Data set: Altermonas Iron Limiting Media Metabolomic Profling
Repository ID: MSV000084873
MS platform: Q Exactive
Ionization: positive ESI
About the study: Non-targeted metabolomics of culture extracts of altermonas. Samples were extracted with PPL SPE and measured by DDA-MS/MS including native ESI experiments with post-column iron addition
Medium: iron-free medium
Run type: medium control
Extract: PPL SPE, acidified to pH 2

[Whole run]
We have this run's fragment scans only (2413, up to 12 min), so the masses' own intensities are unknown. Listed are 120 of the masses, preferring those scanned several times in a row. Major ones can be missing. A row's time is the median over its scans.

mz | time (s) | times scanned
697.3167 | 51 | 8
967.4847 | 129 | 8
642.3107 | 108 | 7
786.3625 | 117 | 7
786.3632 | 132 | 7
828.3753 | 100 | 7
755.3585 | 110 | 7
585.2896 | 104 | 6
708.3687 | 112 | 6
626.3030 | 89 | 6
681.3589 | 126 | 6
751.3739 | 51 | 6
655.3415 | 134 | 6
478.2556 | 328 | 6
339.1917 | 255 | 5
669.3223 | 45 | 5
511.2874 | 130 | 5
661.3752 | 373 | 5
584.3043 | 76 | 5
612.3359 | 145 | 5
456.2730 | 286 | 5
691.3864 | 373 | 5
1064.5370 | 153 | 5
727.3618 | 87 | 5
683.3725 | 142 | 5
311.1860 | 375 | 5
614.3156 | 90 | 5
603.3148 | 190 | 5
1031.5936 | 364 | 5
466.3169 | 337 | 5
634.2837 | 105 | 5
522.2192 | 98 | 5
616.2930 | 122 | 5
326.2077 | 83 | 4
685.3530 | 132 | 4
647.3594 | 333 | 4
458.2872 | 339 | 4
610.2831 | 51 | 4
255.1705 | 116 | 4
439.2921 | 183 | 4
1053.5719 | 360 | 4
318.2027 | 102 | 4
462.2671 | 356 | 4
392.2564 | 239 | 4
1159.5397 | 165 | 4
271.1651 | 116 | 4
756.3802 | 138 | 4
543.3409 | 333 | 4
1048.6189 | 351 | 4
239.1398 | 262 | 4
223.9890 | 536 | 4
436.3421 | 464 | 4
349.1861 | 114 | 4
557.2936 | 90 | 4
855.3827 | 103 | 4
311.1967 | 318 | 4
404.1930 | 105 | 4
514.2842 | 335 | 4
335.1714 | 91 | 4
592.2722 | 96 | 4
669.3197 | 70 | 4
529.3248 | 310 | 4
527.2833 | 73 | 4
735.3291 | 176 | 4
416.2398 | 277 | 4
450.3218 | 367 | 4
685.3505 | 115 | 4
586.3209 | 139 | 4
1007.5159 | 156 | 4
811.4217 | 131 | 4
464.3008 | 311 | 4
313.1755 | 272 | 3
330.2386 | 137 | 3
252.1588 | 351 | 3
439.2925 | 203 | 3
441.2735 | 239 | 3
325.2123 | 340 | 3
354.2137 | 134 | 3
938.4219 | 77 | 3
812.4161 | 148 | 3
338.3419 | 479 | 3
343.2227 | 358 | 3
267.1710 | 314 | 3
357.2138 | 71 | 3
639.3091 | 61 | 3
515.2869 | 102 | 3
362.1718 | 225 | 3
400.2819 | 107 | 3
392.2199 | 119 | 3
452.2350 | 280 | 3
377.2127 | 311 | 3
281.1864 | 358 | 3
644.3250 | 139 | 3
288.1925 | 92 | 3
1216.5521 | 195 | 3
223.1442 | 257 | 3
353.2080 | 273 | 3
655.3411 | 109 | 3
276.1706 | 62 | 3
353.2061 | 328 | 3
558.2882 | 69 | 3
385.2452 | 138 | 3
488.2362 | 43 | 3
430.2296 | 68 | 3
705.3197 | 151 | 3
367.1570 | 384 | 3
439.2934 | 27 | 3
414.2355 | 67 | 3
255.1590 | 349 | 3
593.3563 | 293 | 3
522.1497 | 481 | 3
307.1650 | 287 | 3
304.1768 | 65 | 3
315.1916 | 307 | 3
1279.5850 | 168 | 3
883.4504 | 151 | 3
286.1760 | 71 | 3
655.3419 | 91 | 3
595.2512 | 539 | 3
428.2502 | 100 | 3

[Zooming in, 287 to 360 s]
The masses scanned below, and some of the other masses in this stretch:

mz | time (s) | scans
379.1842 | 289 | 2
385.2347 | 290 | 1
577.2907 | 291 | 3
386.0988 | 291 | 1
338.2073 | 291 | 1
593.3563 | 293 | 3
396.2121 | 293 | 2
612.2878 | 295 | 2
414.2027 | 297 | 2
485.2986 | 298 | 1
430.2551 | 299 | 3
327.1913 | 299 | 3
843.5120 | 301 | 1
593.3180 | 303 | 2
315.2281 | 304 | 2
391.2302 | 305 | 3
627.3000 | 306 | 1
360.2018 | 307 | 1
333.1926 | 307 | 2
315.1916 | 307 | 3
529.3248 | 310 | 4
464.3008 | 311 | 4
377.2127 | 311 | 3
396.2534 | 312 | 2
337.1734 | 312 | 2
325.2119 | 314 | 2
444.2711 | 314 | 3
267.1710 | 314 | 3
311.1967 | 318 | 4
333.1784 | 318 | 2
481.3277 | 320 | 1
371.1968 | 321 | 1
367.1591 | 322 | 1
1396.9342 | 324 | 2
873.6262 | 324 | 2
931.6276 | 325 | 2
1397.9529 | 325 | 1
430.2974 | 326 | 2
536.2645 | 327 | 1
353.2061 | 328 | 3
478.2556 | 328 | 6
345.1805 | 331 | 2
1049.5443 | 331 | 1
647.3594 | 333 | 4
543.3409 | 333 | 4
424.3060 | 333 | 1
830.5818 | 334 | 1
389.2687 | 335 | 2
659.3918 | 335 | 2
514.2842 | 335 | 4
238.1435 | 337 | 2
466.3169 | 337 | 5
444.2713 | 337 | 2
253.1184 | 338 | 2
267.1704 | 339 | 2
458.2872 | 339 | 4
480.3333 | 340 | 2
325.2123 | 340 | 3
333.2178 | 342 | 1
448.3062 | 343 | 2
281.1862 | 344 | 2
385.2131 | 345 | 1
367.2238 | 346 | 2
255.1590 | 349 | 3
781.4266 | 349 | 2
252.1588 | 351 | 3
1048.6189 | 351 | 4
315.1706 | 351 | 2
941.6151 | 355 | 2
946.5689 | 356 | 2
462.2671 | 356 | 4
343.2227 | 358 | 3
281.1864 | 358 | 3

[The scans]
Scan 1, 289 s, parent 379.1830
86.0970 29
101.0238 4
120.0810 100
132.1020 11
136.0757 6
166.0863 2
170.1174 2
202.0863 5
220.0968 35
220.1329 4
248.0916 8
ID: Best ion formula, uncertain: C17H28N2NaO6+. This ion alone may not settle the call.

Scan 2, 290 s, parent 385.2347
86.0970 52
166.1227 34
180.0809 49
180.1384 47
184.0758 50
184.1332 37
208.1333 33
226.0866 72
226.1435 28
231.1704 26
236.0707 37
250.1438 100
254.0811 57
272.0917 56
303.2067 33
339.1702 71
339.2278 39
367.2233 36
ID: Neutral losses: H2O to 367.2233, CH2O2 to 339.2278. By mass alone: 86.0970 C5H12N+.

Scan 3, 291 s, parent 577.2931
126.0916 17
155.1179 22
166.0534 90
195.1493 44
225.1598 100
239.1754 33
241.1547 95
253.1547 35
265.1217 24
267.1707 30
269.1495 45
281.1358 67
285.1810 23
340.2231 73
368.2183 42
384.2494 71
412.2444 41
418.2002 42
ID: By mass alone: 126.0916 C7H12NO+.

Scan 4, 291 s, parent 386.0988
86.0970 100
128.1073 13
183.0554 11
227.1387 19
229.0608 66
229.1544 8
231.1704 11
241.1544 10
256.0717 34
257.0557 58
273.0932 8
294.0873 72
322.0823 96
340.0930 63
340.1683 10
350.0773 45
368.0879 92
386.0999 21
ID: Assigned ions: 368.0879 C18H14N3O6+, 340.0930 C17H14N3O5+, 322.0823 C17H12N3O4+, 294.0873 C16H12N3O3+, 257.0557 C13H9N2O4+, 229.0608 C12H9N2O3+. Ion C18H16N3O7+, likely [M+H]+ of C18H15N3O7; structure open. Likely class: Carboxylic acids and derivatives.
Structure candidates for C18H15N3O7 [M+H]+, most likely first: O=C(O)CCC(NC(=O)c1nc(C(=O)O)cc2c1[nH]c1ccccc12)C(=O)O (in silico): 0.18; none of these: 0.82

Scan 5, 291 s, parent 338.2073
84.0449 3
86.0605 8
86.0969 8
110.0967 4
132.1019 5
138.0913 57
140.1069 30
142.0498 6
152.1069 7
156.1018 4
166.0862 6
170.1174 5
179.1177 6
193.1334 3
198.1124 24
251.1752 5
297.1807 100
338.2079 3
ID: Ion formula C17H28N3O4+; adduct and structure open. This ion alone may not settle the call.

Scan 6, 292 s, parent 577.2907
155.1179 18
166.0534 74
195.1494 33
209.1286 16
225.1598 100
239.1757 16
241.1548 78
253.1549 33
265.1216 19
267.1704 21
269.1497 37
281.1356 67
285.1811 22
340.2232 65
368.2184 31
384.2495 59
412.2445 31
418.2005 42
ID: Unknown.

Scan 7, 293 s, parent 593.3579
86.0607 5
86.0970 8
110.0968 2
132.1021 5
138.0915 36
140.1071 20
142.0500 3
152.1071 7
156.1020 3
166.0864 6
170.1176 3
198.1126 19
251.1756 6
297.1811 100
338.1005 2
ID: The ion at 297.1811 would be the monomer if this is a proton-bound dimer. Ranked ion formulas (unconfirmed): C35H49N2O6+, score 0.15. By mass alone: 86.0970 C5H12N+, 86.0607 C4H8NO+.

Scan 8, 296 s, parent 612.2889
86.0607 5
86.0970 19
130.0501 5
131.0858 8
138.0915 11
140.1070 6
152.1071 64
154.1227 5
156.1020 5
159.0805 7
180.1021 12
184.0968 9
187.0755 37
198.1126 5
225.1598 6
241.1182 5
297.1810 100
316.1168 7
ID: By mass alone: 131.0858 C10H11+, 130.0501 C5H8NO3+, 86.0970 C5H12N+. Possible markers: 86.0970 (leucine or isoleucine immonium).

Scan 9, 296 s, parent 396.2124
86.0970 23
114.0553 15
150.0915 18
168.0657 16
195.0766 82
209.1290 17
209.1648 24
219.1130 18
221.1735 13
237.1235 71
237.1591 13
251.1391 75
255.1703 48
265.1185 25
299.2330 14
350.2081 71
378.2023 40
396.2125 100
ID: Ion C19H30N3O6+, likely [M+H]+ of C19H29N3O6; structure open. This scan alone may not settle the call.

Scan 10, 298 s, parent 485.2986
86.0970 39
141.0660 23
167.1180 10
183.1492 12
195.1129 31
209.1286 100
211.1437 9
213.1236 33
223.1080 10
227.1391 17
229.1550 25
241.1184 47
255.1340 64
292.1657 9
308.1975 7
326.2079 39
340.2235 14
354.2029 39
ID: By mass alone: 141.0660 C6H9N2O2+, 86.0970 C5H12N+. Possible markers: 86.0970 (leucine or isoleucine immonium).

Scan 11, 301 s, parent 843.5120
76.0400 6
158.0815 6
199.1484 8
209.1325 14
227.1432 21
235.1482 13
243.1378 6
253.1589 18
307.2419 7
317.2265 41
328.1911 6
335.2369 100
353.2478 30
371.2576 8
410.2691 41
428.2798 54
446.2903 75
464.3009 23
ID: By mass alone: 158.0815 C7H12NO3+, 76.0400 C2H6NO2+.

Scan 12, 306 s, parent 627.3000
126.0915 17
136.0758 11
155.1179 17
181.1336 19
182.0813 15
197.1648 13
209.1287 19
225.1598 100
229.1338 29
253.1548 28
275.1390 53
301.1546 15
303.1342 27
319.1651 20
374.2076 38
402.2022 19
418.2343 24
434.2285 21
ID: Unassigned.

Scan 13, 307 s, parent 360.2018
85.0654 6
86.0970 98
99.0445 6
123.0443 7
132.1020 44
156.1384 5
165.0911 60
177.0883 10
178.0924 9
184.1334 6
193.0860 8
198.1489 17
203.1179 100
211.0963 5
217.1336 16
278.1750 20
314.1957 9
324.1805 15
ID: Neutral losses: 2 H2O to 324.1805, C6H10O5 to 198.1489. By mass alone: 99.0445 C5H7O2+, 86.0970 C5H12N+, 85.0654 C5H9O+. Possible markers: 86.0970 (leucine or isoleucine immonium).

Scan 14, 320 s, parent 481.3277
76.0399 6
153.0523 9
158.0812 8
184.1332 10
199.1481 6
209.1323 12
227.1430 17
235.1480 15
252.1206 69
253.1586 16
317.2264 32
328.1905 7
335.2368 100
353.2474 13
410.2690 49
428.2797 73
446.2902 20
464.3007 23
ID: Peaks explained: 428.2797 C26H38NO4+, 335.2368 C24H31O+. Tentatively 7-oxo-glycodeoxycholate, CC(CCC(=O)NCC(=O)O)C1CCC2C3C(=O)CC4CC(O)CCC4(C)C3CC(O)C12C (C26H41NO6, [M+NH4]+).
Structure candidates for C26H41NO6 [M+NH4]+, most likely first: 7-oxo-glycodeoxycholate, CC(CCC(=O)NCC(=O)O)C1CCC2C3C(=O)CC4CC(O)CCC4(C)C3CC(O)C12C: 0.58; none of these: 0.42

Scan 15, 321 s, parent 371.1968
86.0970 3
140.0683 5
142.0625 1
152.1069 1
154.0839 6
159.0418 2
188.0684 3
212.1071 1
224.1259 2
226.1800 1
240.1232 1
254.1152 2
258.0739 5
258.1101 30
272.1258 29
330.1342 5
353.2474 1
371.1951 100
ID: Ion C19H28N2NaO4+, likely [M+Na]+ of C19H28N2O4; structure open. This ion alone may not settle the call.

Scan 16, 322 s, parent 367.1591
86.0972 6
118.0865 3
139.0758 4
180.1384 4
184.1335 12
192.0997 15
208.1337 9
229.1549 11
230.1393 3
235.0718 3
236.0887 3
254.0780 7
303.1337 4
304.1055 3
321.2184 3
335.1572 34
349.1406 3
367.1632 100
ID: By mass alone: 118.0865 C5H12NO2+, 86.0972 C5H12N+. Possible markers: 86.0972 (leucine or isoleucine immonium).

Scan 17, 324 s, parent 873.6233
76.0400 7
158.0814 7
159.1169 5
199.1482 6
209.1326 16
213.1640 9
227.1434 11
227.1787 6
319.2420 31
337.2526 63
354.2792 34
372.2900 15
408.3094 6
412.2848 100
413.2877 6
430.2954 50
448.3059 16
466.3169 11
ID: Peaks explained: 430.2954 C26H40NO4+, 412.2848 C26H38NO3+, 354.2792 C24H36NO+, 337.2526 C24H33O+, 319.2420 C24H31+, 209.1326 C16H17+. Ion C50H85N2O10+, likely [M+NH4]+ of C50H81NO10; structure open.
Structure candidates, most likely first: CC(CCC(=O)NCC(=O)OC1CCC2(C)C(C1)CC(O)C1C2CC(O)C2(C)C(C(C)CCC(=O)O)CCC12)C1CCC2C3C(O)CC4CC(O)CCC4(C)C3CC(O)C12C as [M+NH4]+: 0.20; CC(CCC(=O)NC(O)C(O)NC(=O)CCC(C)C1CCC2C3C(O)CC4CC(O)CCC4(C)C3CC(O)C12C)C1CCC2C3C(O)CC4CC(O)CCC4(C)C3CC(O)C12C as [M+H]+ (in silico): 0.06; CC(CCC(=O)OC1CCC2(C)C(C1)CC(O)C1C2CC(O)C2(C)C(C(C)CCC(=O)NCC(=O)O)CCC12)C1CCC2C3C(O)CC4CC(O)CCC4(C)C3CC(O)C12C as [M+NH4]+: 0.05; none of these: 0.69

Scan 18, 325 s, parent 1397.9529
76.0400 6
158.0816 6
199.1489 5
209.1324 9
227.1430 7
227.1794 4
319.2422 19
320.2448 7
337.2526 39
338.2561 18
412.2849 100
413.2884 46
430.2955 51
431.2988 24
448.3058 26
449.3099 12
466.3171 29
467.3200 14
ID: By mass alone: 158.0816 C7H12NO3+, 76.0400 C2H6NO2+.

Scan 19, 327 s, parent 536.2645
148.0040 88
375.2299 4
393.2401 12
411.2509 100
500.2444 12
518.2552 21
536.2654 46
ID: Peaks explained: 518.2552 C26H41NNaO6S+, 411.2509 C24H36NaO4+. Likely CC(CCC(=O)NCCS(=O)(=O)O)C1CCC2C3C(O)CC4CC(=O)CCC4(C)C3CC(O)C12C or a close isomer (C26H43NO7S, [M+Na]+).
Structure candidates for C26H43NO7S [M+Na]+, most likely first: CC(CCC(=O)NCCS(=O)(=O)O)C1CCC2C3C(O)CC4CC(=O)CCC4(C)C3CC(O)C12C: 0.29; none of these: 0.71

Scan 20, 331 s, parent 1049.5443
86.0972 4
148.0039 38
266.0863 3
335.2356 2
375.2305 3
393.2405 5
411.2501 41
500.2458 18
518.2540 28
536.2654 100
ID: Elutes with scan 19, and together they fit one molecule, C26H43NO7S, as [M+Na]+ there and [2M+Na]+ here. The ion is then C52H86N2NaO14S2+.

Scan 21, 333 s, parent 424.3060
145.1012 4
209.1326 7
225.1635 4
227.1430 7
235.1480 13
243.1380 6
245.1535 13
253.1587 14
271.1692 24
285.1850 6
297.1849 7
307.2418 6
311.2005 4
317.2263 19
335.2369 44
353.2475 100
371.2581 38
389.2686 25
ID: Assigned ions: 389.2686 C24H37O4+, 371.2581 C24H35O3+, 353.2475 C24H33O2+, 335.2369 C24H31O+, 227.1430 C16H19O+, 209.1326 C16H17+. Tentatively 7-Ketodeoxycholic acid, CC(CCC(=O)O)C1CCC2C3C(=O)CC4CC(O)CCC4(C)C3CC(O)C12C (C24H38O5, [M+NH4]+). Likely class: Steroids and steroid derivatives.
Structure candidates for C24H38O5 [M+NH4]+, most likely first: 7-Ketodeoxycholic acid, CC(CCC(=O)O)C1CCC2C3C(=O)CC4CC(O)CCC4(C)C3CC(O)C12C: 0.66; none of these: 0.34

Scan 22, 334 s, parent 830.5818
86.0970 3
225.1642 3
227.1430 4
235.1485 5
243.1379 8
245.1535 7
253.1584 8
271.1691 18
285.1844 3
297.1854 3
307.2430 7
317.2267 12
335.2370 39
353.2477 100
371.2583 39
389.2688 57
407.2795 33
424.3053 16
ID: Comes out with scan 21, and together they fit one molecule, C24H38O5, as [M+NH4]+ there and [2M+NH4]+ here. Tentatively 7-Ketodeoxycholic acid, CC(CCC(=O)O)C1CCC2C3C(=O)CC4CC(O)CCC4(C)C3CC(O)C12C or a related isomer (C24H38O5, [2M+NH4]+). This ion alone may not settle the call.

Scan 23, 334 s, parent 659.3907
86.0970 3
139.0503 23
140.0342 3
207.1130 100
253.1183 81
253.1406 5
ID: Ranked ion formulas (unconfirmed): C36H55N2O9+, score 0.10. By mass alone: 139.0503 C6H7N2O2+.

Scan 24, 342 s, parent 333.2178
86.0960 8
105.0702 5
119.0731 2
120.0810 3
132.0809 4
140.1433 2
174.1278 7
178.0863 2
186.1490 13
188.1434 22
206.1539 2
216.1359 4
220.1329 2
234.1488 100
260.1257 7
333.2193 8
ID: Peaks explained: 234.1488 C14H20NO2+, 188.1434 C13H18N+, 186.1490 C10H20NO2+, 86.0960 C5H12N+. Ion C19H29N2O3+, likely [M+H]+ of C19H28N2O3; structure open. Likely class: Carboxylic acids and derivatives.
Structure candidates for C19H28N2O3 [M+H]+, most likely first: CC(C)CC(NC(Cc1ccccc1)C(=O)O)C(=O)N1CCCC1 (in silico): 0.15; CC(C)CC(NC(Cc1ccccc1)C(=O)N1CCCC1)C(=O)O (in silico): 0.03; none of these: 0.82

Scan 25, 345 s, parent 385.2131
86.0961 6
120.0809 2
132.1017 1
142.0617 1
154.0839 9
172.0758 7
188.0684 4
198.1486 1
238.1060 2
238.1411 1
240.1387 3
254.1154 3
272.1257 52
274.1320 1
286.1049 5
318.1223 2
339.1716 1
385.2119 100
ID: Fragments: 240.1387 C16H18NO+, 172.0758 C11H10NO+, 86.0961 C5H12N+. Best ion formula, uncertain: C22H29N2O4+.

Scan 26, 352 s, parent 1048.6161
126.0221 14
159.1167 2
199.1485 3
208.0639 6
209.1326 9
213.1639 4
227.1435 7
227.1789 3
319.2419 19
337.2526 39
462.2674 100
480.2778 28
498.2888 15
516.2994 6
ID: Ion formula C52H94N3O14S2+; adduct and structure open. This ion alone may not settle the call.

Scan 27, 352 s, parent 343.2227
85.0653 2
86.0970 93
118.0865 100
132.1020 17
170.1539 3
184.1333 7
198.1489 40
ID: Fragments: 198.1489 C11H20NO2+, 184.1333 C10H18NO2+, 132.1020 C6H14NO2+, 118.0865 C5H12NO2+, 86.0970 C5H12N+. Ion C17H31N2O5+, likely [M+H]+ of C17H30N2O5; structure open. Likely class: Carboxylic acids and derivatives.
Structure candidates for C17H30N2O5 [M+H]+, most likely first: CC(C)CC(=O)C(=O)NC(CC(C)C)C(=O)NC(C(=O)O)C(C)C (in silico): 0.07; CCC(C)C(=O)C(=O)NC(CC(C)C)C(=O)NC(C(=O)O)C(C)C (in silico): 0.03; none of these: 0.90

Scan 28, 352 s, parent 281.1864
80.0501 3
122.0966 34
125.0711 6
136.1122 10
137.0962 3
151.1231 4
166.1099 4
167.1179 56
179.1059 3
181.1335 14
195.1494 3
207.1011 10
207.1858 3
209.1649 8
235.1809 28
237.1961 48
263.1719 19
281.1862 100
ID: Ion formula C15H25N2O3+; adduct and structure open.

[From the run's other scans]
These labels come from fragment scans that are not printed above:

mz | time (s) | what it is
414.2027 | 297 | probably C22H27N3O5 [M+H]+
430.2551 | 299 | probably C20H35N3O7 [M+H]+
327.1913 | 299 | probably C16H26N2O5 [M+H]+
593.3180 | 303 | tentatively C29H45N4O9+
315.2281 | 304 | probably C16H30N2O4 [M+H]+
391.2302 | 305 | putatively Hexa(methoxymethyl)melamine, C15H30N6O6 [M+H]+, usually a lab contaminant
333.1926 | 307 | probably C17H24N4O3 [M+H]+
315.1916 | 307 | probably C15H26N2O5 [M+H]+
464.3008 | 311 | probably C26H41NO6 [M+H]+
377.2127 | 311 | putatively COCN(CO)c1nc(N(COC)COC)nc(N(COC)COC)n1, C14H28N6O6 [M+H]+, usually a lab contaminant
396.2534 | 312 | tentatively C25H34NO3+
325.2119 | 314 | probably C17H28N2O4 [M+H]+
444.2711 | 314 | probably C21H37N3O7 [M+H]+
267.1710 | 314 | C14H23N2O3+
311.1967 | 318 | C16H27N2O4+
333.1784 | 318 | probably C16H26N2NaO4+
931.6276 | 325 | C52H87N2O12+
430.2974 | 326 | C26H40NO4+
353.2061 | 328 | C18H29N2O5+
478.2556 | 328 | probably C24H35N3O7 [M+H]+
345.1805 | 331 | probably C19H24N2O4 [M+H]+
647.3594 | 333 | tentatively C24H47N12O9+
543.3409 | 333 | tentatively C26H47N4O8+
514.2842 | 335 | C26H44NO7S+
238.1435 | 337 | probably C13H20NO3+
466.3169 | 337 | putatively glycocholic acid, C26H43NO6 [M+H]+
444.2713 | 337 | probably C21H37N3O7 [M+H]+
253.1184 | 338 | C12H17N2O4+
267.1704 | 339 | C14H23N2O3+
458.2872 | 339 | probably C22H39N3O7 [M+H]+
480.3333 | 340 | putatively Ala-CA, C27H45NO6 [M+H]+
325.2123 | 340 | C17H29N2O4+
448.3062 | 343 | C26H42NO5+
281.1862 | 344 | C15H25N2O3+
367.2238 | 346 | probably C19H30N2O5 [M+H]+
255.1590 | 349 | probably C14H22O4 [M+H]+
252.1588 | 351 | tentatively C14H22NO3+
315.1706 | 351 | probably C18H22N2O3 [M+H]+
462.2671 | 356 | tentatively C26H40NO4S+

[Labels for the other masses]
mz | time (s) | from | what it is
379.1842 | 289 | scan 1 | tentatively C17H28N2NaO6+
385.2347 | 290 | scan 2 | unknown
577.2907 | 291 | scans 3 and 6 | unknown
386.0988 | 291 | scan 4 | probably C18H15N3O7 [M+H]+
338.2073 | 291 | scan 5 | probably C17H28N3O4+
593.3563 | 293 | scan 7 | unknown
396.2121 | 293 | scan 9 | probably C19H29N3O6 [M+H]+
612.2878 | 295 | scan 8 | unknown
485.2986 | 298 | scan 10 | unknown
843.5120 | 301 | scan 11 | unknown
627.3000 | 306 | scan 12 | unknown
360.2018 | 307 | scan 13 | unknown
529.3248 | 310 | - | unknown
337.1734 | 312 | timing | probably [M+Na]+ of the molecule that gives 315.1916 (C15H26N2O5)
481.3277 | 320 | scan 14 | tentatively 7-oxo-glycodeoxycholate, C26H41NO6 [M+NH4]+
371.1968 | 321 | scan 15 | probably C19H28N2O4 [M+Na]+
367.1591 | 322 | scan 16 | unknown
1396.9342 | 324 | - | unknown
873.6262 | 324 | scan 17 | probably C50H81NO10 [M+NH4]+
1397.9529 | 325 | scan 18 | unknown
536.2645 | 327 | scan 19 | likely CC(CCC(=O)NCCS(=O)(=O)O)C1CCC2C3C(O)CC4CC(=O)CCC4(C)C3CC(O)C12C or an isomer, C26H43NO7S [M+Na]+
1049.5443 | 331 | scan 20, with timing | probably [2M+Na]+ of the molecule that gives 536.2645 (C26H43NO7S)
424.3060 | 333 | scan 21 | tentatively 7-Ketodeoxycholic acid, C24H38O5 [M+NH4]+
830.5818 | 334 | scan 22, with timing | probably [2M+NH4]+ of the molecule that gives 424.3060 (tentatively 7-Ketodeoxycholic acid)
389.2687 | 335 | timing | probably [M+H-H2O]+ of the molecule that gives 424.3060 (tentatively 7-Ketodeoxycholic acid)
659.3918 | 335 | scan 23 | unknown
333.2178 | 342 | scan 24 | probably C19H28N2O3 [M+H]+
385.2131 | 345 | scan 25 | tentatively C22H29N2O4+
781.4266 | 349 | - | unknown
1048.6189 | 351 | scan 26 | probably C52H94N3O14S2+
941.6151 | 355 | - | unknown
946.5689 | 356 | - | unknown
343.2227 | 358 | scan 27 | probably C17H30N2O5 [M+H]+
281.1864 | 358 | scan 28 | C15H25N2O3+

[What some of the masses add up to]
- At 307 s, 2 masses probably come from one molecule, C15H26N2O5: 315.1916 [M+H]+ and 337.1734 [M+Na]+.
- At 327 s, 2 masses probably come from one molecule, likely CC(CCC(=O)NCCS(=O)(=O)O)C1CCC2C3C(O)CC4CC(=O)CCC4(C)C3CC(O)C12C or an isomer (C26H43NO7S): 536.2645 [M+Na]+ and 1049.5443 [2M+Na]+.
- At 333 s, 3 masses probably come from one molecule, tentatively 7-Ketodeoxycholic acid (C24H38O5): 424.3060 [M+NH4]+, 389.2687 [M+H-H2O]+ and 830.5818 [2M+NH4]+.